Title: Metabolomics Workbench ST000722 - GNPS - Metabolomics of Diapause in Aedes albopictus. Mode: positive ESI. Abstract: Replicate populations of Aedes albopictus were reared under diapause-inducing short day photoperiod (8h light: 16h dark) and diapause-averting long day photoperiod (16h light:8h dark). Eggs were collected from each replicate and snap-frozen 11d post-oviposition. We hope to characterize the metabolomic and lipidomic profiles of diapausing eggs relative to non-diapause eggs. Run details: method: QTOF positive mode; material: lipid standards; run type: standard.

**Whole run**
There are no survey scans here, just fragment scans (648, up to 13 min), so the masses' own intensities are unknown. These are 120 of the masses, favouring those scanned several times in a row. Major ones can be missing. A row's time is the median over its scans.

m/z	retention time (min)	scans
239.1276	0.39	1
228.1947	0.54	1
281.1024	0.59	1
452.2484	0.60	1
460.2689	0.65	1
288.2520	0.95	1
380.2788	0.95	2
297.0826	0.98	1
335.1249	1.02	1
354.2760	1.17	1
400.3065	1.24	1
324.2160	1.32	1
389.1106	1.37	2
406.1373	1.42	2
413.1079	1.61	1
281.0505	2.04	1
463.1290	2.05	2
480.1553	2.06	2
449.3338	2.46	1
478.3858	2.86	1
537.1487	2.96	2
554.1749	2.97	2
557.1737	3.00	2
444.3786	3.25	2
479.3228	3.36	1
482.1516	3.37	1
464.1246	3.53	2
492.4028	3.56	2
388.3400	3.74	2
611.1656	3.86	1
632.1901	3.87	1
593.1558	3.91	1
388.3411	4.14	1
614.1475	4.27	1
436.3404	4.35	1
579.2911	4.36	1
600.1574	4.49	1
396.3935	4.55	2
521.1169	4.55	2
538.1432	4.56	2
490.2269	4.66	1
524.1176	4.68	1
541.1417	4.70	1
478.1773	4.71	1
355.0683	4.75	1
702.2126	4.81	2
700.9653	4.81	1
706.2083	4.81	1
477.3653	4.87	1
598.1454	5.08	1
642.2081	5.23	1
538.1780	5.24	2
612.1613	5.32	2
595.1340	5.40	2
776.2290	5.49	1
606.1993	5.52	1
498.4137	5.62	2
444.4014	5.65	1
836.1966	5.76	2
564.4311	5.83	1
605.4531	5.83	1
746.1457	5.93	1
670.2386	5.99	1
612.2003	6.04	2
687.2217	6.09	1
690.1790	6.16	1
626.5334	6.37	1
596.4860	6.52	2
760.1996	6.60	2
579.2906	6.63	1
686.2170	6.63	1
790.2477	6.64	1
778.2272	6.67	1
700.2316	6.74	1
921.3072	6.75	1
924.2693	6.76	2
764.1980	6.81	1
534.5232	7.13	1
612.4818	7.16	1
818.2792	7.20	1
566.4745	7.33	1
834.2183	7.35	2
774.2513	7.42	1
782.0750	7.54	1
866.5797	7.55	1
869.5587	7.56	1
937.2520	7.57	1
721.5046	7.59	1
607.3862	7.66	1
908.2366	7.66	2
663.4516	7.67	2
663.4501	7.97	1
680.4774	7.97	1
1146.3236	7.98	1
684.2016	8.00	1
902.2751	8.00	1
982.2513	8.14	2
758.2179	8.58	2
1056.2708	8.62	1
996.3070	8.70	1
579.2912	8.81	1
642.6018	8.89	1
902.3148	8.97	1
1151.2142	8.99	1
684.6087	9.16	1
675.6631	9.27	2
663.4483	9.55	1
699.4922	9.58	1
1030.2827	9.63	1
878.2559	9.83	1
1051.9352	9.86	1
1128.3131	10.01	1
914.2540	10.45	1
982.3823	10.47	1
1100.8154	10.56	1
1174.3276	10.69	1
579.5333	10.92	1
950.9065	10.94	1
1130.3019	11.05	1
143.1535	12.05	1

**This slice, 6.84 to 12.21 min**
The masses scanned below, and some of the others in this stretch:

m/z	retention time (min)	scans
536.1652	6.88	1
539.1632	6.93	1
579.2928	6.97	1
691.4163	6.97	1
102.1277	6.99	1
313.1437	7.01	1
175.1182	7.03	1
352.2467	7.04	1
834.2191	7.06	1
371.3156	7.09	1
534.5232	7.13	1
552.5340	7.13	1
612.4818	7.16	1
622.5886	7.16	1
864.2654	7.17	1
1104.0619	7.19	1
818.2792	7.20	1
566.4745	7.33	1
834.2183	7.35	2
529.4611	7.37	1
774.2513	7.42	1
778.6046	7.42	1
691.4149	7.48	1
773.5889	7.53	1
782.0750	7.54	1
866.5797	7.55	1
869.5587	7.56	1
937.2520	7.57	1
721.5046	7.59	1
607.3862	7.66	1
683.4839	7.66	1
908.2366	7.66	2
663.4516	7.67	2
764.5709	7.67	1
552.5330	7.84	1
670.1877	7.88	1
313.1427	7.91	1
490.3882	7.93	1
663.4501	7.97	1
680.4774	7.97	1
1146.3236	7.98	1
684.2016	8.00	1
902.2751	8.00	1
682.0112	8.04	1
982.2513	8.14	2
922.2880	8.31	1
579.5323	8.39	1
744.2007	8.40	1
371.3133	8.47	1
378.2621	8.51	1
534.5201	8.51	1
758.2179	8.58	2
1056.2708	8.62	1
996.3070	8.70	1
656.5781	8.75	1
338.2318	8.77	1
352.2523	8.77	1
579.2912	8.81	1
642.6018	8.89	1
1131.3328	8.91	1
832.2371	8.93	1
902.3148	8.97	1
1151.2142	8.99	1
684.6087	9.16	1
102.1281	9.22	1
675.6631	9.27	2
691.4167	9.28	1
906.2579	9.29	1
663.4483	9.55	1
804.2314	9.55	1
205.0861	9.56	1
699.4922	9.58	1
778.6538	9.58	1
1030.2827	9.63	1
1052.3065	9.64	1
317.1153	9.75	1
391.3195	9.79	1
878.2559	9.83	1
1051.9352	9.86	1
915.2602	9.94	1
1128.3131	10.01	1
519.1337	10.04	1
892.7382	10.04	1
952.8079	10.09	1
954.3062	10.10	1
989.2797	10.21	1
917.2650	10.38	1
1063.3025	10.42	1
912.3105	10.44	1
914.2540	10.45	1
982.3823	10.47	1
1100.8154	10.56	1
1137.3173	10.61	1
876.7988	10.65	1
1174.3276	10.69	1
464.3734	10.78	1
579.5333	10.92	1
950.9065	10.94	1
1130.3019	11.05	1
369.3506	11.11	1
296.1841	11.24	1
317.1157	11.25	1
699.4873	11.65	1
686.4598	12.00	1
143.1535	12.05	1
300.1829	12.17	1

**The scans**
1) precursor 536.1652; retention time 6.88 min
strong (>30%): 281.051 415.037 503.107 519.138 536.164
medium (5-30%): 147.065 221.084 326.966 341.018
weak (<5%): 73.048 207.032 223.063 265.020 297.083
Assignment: Reads as siloxane background ion.

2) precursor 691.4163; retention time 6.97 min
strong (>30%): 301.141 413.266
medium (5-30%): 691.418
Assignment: Tentative composition C40H60NaO8+.
Peaks: 301.141 = C16H22NaO4+ | 691.418 = C40H60NaO8+ precursor

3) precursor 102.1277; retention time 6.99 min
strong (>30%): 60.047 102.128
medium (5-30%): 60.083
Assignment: Tentative composition C6H16N+.

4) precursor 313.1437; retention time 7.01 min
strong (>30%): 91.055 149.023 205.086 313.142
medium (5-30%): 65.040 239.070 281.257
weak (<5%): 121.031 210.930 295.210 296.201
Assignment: [M+H]+ of C19H20O4; probably Benzyl butyl phthalate, CCCCOC(=O)c1ccccc1C(=O)OCc1ccccc1 or a near isomer. Likely class: Benzene and substituted derivatives.
Peaks: 91.055 = C7H7+ | 149.023 = C8H5O3+ | 205.086 = C12H13O3+ | 239.070 = C15H11O3+ | 313.142 = C19H21O4+ precursor
Ranked candidates for C19H20O4 [M+H]+: Benzyl butyl phthalate, CCCCOC(=O)c1ccccc1C(=O)OCc1ccccc1 (0.45) | something else (0.55)

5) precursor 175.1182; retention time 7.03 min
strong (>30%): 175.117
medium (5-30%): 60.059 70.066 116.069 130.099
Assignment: Ion formula C6H15N4O2+; adduct and structure open.

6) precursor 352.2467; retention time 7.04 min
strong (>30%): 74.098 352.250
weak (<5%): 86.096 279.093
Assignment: Tentative composition C20H34NO4+. The call may need more than this one scan.

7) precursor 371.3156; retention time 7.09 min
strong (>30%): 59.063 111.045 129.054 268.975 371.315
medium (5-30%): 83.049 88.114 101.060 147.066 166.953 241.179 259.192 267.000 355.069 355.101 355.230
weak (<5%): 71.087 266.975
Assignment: Small ions: 111.045 C6H7O2+, 101.060 C5H9O2+. Formula: undetermined. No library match.

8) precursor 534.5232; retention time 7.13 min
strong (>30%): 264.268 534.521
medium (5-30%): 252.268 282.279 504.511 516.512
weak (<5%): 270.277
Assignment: Ion formula C35H68NO2+; adduct and structure open. Likely class: Sphingolipids.
Peaks: 252.268 = C17H34N+ | 264.268 = C18H34N+ | 282.279 = C18H36NO+ | 504.511 = C34H66NO+ | 516.512 = C35H66NO+ | 534.521 = C35H68NO2+ precursor

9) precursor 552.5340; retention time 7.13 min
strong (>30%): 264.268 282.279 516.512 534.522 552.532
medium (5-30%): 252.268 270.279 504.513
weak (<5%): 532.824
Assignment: Cer 18:1;O2/17:0, C35H69NO3, [M+H]+; ceramide by its class-specific fragments. Double-bond positions are not determined.
Peaks: 252.268 = C17H34N+ | 264.268 = C18H34N+ | 270.279 = C17H36NO+ | 282.279 = C18H36NO+ | 504.513 = C34H66NO+ | 516.512 = C35H66NO+ | 534.522 = C35H68NO2+ | 552.532 = C35H70NO3+ precursor

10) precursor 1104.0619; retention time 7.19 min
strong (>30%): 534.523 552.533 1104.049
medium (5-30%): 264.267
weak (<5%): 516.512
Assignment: Comes out with scan 9, and together they fit one molecule, C35H69NO3, as [M+H]+ there and [2M+H]+ here. So this ion is probably C70H139N2O6+.

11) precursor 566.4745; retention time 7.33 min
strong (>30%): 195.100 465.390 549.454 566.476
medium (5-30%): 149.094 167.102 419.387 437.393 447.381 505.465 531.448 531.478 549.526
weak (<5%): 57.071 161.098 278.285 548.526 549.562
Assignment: Ranked ion formulas (unconfirmed): C34H64NO5+ 0.44. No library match.

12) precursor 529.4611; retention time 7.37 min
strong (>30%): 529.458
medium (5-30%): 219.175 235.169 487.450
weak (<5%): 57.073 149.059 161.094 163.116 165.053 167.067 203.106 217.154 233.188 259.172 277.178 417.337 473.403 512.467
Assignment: Tentative composition C35H61O3+.
Peaks: 149.059 = C9H9O2+ | 203.106 = C13H15O2+ | 219.175 = C15H23O+ | 235.169 = C15H23O2+ | 277.178 = C17H25O3+ | 417.337 = C27H45O3+ | 487.450 = C33H59O2+ | 529.458 = C35H61O3+ precursor
Ranked candidates for C35H60O3 [M+H]+: CCCCCCCCCCCCCCCCCCOC(=O)C=Cc1cc(C(C)(C)C)c(O)c(C(C)(C)C)c1 (0.12) | something else (0.88)

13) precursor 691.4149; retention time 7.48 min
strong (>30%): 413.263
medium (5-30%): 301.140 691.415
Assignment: Tentative composition C40H60NaO8+.
Peaks: 301.140 = C16H22NaO4+ | 413.263 = C24H38NaO4+ | 691.415 = C40H60NaO8+ precursor

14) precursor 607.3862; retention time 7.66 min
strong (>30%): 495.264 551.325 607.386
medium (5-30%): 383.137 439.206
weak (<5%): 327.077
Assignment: Likely formula C38H55O4P ([M+H]+, ion C38H56O4P+). Likely class: Organic phosphoric acids and derivatives.
Peaks: 327.077 = C18H16O4P+ | 495.264 = C30H40O4P+ | 551.325 = C34H48O4P+ | 607.386 = C38H56O4P+ precursor
Ranked candidates for C38H55O4P [M+H]+: CC(C)(C)c1ccc(OP(=O)(Oc2ccc(C(C)(C)C)cc2C(C)(C)C)Oc2ccc(C(C)(C)C)cc2C(C)(C)C)cc1 (in silico) (0.16) | (2-tert-butylphenyl) bis(2,4-ditert-butylphenyl) phosphate, CC(C)(C)c1ccc(OP(=O)(Oc2ccccc2C(C)(C)C)Oc2ccc(C(C)(C)C)cc2C(C)(C)C)c(C(C)(C)C)c1 (0.04) | something else (0.80)

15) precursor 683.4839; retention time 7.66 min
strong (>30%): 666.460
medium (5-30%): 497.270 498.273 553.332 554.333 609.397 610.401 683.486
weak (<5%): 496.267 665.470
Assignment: Neutral losses: NH3 to 666.460. Ranked ion formulas (unconfirmed): C37H67N2O9+ 0.65. Assuming C37H67N2O9+: fragment formulas: 666.460 C37H64NO9+, 609.397 C34H57O9+, 554.333 C29H48NO9+. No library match.

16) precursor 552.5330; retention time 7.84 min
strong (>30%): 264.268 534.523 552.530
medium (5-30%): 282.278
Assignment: Likely formula C35H69NO3 ([M+H]+, ion C35H70NO3+). Likely class: Sphingolipids.
Peaks: 264.268 = C18H34N+ | 282.278 = C18H36NO+ | 534.523 = C35H68NO2+ | 552.530 = C35H70NO3+ precursor

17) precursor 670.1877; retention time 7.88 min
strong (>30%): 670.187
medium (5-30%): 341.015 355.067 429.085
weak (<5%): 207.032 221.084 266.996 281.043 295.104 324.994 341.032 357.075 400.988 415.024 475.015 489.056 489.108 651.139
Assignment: Reads as siloxane background ion.

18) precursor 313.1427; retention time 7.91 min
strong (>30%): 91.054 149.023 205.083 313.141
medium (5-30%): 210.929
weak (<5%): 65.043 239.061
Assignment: [M+H]+ of C19H20O4; probably Benzyl butyl phthalate, CCCCOC(=O)c1ccccc1C(=O)OCc1ccccc1 or a near isomer. Likely class: Benzene and substituted derivatives.
Peaks: 91.054 = C7H7+ | 149.023 = C8H5O3+ | 313.141 = C19H21O4+ precursor
Ranked candidates for C19H20O4 [M+H]+: Benzyl butyl phthalate, CCCCOC(=O)c1ccccc1C(=O)OCc1ccccc1 (0.45) | something else (0.55)

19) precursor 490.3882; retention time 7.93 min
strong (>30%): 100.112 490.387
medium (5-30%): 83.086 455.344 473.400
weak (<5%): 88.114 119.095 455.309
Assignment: Tentative composition C30H52NO4+.
Peaks: 83.086 = C6H11+ | 100.112 = C6H14N+ | 490.387 = C30H52NO4+ precursor

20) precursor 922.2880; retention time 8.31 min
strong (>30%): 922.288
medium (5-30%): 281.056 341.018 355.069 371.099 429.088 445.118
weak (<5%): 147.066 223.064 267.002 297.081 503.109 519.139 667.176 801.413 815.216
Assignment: Reads as siloxane background ion.

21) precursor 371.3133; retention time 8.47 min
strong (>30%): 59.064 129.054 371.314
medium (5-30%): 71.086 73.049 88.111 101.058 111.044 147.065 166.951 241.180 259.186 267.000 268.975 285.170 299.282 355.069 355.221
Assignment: Likely formula C22H42O4 ([M+H]+, ion C22H43O4+).

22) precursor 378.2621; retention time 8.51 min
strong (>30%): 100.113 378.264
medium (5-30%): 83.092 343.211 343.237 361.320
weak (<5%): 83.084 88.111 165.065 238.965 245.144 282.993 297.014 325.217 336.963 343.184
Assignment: Small ions: 100.113 C6H14N+. Ranked ion formulas (unconfirmed): C22H36NO4+ 0.14. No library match.

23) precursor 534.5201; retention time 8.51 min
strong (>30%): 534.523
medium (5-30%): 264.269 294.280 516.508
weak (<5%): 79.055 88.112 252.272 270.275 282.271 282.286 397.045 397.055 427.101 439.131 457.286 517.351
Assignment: Level 3: Cer 18:1;O2/17:0 | C35H69NO3 | [M+H-H2O]+.
Peaks: 264.269 = C18H34N+ | 294.280 = C19H36NO+ | 534.523 = C35H68NO2+ precursor

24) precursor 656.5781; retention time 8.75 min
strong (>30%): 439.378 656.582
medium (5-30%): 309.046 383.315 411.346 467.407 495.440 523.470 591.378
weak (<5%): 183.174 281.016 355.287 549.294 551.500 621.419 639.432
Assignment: Lipid: TG 36:0 (C39H74O6, [M+NH4]+).
Peaks: 383.315 = C23H43O4+ | 411.346 = C25H47O4+ | 439.378 = C27H51O4+ | 467.407 = C29H55O4+ | 495.440 = C31H59O4+ | 523.470 = C33H63O4+ | 656.582 = C39H78NO6+ precursor

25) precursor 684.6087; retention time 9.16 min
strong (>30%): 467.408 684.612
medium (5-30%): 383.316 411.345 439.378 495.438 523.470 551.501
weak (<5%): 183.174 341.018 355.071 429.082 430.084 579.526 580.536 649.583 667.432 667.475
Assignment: triacylglycerol; TG 38:0; C41H78O6; [M+NH4]+. Sum composition; the individual chains are not resolved.
Peaks: 383.316 = C23H43O4+ | 411.345 = C25H47O4+ | 439.378 = C27H51O4+ | 467.408 = C29H55O4+ | 495.438 = C31H59O4+ | 523.470 = C33H63O4+ | 551.501 = C35H67O4+ | 684.612 = C41H82NO6+ precursor

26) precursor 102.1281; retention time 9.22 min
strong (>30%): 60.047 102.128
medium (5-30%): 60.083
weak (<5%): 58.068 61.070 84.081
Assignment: Tentative composition C6H16N+.

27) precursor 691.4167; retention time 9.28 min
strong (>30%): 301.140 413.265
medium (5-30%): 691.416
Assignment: Ion formula C40H60NaO8+; adduct and structure open.
Peaks: 301.140 = C16H22NaO4+ | 413.265 = C24H38NaO4+ | 691.416 = C40H60NaO8+ precursor

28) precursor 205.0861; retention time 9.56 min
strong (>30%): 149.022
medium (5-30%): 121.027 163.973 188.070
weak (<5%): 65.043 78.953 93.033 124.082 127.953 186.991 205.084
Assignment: [M+H-H2O]+ of C12H14O4; probably Monobutyl phthalate, CCCCOC(=O)c1ccccc1C(=O)O or a near isomer. Likely class: Benzene and substituted derivatives.
Peaks: 121.027 = C7H5O2+ | 149.022 = C8H5O3+ | 205.084 = C12H13O3+ precursor
Ranked candidates for C12H14O4 [M+H-H2O]+: Monobutyl phthalate, CCCCOC(=O)c1ccccc1C(=O)O (0.39) | something else (0.61)

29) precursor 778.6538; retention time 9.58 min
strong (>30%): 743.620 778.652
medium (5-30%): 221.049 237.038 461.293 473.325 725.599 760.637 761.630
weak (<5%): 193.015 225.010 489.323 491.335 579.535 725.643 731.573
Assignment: Tentative composition C47H88NO7+. The call may need more than this one scan.
Peaks: 237.038 = C11H9O6+ | 579.535 = C37H71O4+ | 743.620 = C47H83O6+ | 761.630 = C47H85O7+ | 778.652 = C47H88NO7+ precursor

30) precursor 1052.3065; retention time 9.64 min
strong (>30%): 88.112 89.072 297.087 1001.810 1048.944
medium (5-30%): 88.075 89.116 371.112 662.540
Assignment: Small ions: 88.112 C5H14N+, 88.075 C4H10NO+. Formula: undetermined. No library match.

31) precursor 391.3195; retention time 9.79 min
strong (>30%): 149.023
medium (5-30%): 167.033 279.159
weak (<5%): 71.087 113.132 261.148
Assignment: Tentative composition C25H43O3+. The call may need more than this one scan.

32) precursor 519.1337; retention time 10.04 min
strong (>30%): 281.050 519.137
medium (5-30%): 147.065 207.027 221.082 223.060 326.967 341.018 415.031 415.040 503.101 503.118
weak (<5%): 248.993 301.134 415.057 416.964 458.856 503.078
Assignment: Reads as siloxane background ion.

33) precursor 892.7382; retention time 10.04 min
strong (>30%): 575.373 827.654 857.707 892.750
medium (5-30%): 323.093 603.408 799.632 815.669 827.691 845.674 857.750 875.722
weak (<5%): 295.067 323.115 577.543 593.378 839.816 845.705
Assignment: Tentative composition C55H99NNaO6+. Another ion of the same compound would help confirm this.

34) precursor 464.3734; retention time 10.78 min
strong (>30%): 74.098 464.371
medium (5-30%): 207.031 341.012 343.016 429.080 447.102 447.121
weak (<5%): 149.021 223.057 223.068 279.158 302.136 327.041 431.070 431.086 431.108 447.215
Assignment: Tentative composition C28H50NO4+. A better scan would help confirm this.

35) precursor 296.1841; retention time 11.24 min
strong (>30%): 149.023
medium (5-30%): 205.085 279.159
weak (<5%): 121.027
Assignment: [M+NH4]+ of C16H22O4; probably Dibutyl phthalate, CCCCOC(=O)c1ccccc1C(=O)OCCCC or a near isomer. Likely class: Benzene and substituted derivatives.
Peaks: 149.023 = C8H5O3+ | 279.159 = C16H23O4+
Ranked candidates for C16H22O4 [M+NH4]+: Dibutyl phthalate, CCCCOC(=O)c1ccccc1C(=O)OCCCC (0.45) | Diisobutyl phthalate, CC(C)COC(=O)c1ccccc1C(=O)OCC(C)C (0.03) | something else (0.52)

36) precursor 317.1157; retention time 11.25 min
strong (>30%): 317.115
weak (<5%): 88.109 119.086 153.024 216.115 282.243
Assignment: Elutes with scan 35, and together they fit one molecule, C16H22O4, as [M+NH4]+ there and [M+K]+ here. That would make the ion C16H22KO4+.

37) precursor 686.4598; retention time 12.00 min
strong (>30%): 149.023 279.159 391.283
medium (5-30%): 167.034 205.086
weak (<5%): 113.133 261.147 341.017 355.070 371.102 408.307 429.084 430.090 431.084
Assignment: Ranked ion formulas (unconfirmed): C33H69NO11P+ 0.08. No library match.

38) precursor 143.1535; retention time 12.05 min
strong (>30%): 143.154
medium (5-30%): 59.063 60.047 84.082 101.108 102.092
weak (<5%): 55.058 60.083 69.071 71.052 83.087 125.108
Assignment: Tentative composition C8H19N2+. The call may need more than this one scan.

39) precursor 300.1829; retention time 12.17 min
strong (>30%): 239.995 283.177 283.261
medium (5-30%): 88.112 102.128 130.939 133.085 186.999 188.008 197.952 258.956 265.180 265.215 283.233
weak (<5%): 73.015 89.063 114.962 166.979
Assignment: Small ions: 102.128 C6H16N+, 88.112 C5H14N+. Formula: undetermined. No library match.

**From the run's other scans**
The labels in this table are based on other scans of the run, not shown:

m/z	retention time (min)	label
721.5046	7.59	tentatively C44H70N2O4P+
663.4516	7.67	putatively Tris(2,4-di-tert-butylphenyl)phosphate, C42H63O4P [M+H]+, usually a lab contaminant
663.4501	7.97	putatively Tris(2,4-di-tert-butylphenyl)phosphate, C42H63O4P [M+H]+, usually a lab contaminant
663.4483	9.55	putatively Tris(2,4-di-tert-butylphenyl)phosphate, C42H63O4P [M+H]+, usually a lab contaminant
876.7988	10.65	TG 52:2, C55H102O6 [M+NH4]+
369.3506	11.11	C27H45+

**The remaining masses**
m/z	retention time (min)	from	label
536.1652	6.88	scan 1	probably a siloxane background ion
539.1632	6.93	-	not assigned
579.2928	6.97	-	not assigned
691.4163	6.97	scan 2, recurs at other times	tentatively C40H60NaO8+ (perhaps background, or a peak's tail)
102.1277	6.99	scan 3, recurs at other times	tentatively C6H16N+ (perhaps background, or a peak's tail)
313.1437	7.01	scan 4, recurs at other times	likely Benzyl butyl phthalate or an isomer, C19H20O4 [M+H]+, usually a lab contaminant (perhaps background, or a peak's tail)
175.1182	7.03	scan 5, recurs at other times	probably C6H15N4O2+ (perhaps background, or a peak's tail)
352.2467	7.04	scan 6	tentatively C20H34NO4+
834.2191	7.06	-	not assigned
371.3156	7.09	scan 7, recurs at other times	not assigned (perhaps background, or a peak's tail)
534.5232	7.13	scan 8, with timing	probably [M+H-H2O]+ of the molecule that gives 552.5340 (Cer 18:1;O2/17:0)
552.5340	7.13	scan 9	Cer 18:1;O2/17:0, C35H69NO3 [M+H]+
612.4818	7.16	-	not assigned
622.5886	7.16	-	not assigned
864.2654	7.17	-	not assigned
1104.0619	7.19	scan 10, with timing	probably [2M+H]+ of the molecule that gives 552.5340 (Cer 18:1;O2/17:0)
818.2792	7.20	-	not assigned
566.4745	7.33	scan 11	not assigned
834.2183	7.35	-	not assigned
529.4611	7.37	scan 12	tentatively C35H61O3+
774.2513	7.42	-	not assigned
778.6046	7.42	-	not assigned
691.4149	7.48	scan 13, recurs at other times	tentatively C40H60NaO8+ (perhaps background, or a peak's tail)
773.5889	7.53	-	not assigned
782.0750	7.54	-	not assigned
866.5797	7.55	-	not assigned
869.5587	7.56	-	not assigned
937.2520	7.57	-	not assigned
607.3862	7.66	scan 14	probably C38H55O4P [M+H]+
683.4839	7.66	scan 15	not assigned
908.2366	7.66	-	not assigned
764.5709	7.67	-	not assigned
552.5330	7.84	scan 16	probably C35H69NO3 [M+H]+
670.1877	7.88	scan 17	probably a siloxane background ion
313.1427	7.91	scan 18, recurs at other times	likely Benzyl butyl phthalate or an isomer, C19H20O4 [M+H]+, usually a lab contaminant (perhaps background, or a peak's tail)
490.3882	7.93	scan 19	tentatively C30H52NO4+
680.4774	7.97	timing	probably [M+NH4]+ of the molecule that gives 663.4501 (putatively Tris(2,4-di-tert-butylphenyl)phosphate), usually a lab contaminant
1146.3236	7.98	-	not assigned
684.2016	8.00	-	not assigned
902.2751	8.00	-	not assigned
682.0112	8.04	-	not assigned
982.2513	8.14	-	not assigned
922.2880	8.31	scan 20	probably a siloxane background ion
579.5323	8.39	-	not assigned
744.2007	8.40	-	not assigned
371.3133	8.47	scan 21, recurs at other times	probably C22H42O4 [M+H]+ (perhaps background, or a peak's tail)
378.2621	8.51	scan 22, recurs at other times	not assigned (perhaps background, or a peak's tail)
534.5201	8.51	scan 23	Cer 18:1;O2/17:0, C35H69NO3 [M+H-H2O]+
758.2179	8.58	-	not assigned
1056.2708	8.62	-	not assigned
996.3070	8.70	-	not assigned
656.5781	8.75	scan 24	TG 36:0, C39H74O6 [M+NH4]+
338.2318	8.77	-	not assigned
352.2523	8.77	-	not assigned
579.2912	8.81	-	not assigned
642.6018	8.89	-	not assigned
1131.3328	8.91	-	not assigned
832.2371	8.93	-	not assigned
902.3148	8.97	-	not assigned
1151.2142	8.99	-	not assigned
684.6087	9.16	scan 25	TG 38:0, C41H78O6 [M+NH4]+
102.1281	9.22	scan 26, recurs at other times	tentatively C6H16N+ (perhaps background, or a peak's tail)
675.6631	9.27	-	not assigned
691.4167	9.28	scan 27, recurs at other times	C40H60NaO8+ (perhaps background, or a peak's tail)
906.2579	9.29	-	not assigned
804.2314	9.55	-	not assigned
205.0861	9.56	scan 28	likely Monobutyl phthalate or an isomer, C12H14O4 [M+H-H2O]+, usually a lab contaminant
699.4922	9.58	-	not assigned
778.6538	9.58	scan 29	tentatively C47H88NO7+
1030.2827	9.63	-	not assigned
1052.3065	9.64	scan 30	not assigned
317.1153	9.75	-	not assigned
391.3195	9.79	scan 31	tentatively C25H43O3+
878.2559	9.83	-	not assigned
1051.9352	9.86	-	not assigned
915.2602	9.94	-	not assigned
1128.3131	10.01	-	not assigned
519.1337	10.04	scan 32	probably a siloxane background ion
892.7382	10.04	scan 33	tentatively C55H99NNaO6+
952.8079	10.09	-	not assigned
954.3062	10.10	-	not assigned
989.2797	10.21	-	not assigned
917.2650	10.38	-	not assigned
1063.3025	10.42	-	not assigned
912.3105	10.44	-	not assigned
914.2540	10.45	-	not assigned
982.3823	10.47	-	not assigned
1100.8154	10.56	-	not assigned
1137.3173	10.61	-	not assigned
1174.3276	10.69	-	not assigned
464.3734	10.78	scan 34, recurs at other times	tentatively C28H50NO4+ (perhaps background, or a peak's tail)
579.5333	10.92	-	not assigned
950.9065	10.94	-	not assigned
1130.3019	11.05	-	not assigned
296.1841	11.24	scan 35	likely Dibutyl phthalate or an isomer, C16H22O4 [M+NH4]+, usually a lab contaminant
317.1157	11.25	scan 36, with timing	probably [M+K]+ of the molecule that gives 296.1841 (likely Dibutyl phthalate or an isomer), usually a lab contaminant
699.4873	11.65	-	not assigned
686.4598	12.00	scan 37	not assigned
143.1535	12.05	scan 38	tentatively C8H19N2+
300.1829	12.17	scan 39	not assigned

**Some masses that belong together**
- At 7.13 min, 3 masses probably come from one molecule, Cer 18:1;O2/17:0 (C35H69NO3): 552.5340 [M+H]+, 534.5232 [M+H-H2O]+ and 1104.0619 [2M+H]+.
- At 7.97 min, 2 masses probably come from one molecule, putatively Tris(2,4-di-tert-butylphenyl)phosphate (C42H63O4P), usually a lab contaminant: 663.4501 [M+H]+ and 680.4774 [M+NH4]+.
- At 11.24 min, 2 masses probably come from one molecule, likely Dibutyl phthalate or an isomer (C16H22O4), usually a lab contaminant: 296.1841 [M+NH4]+ and 317.1157 [M+K]+.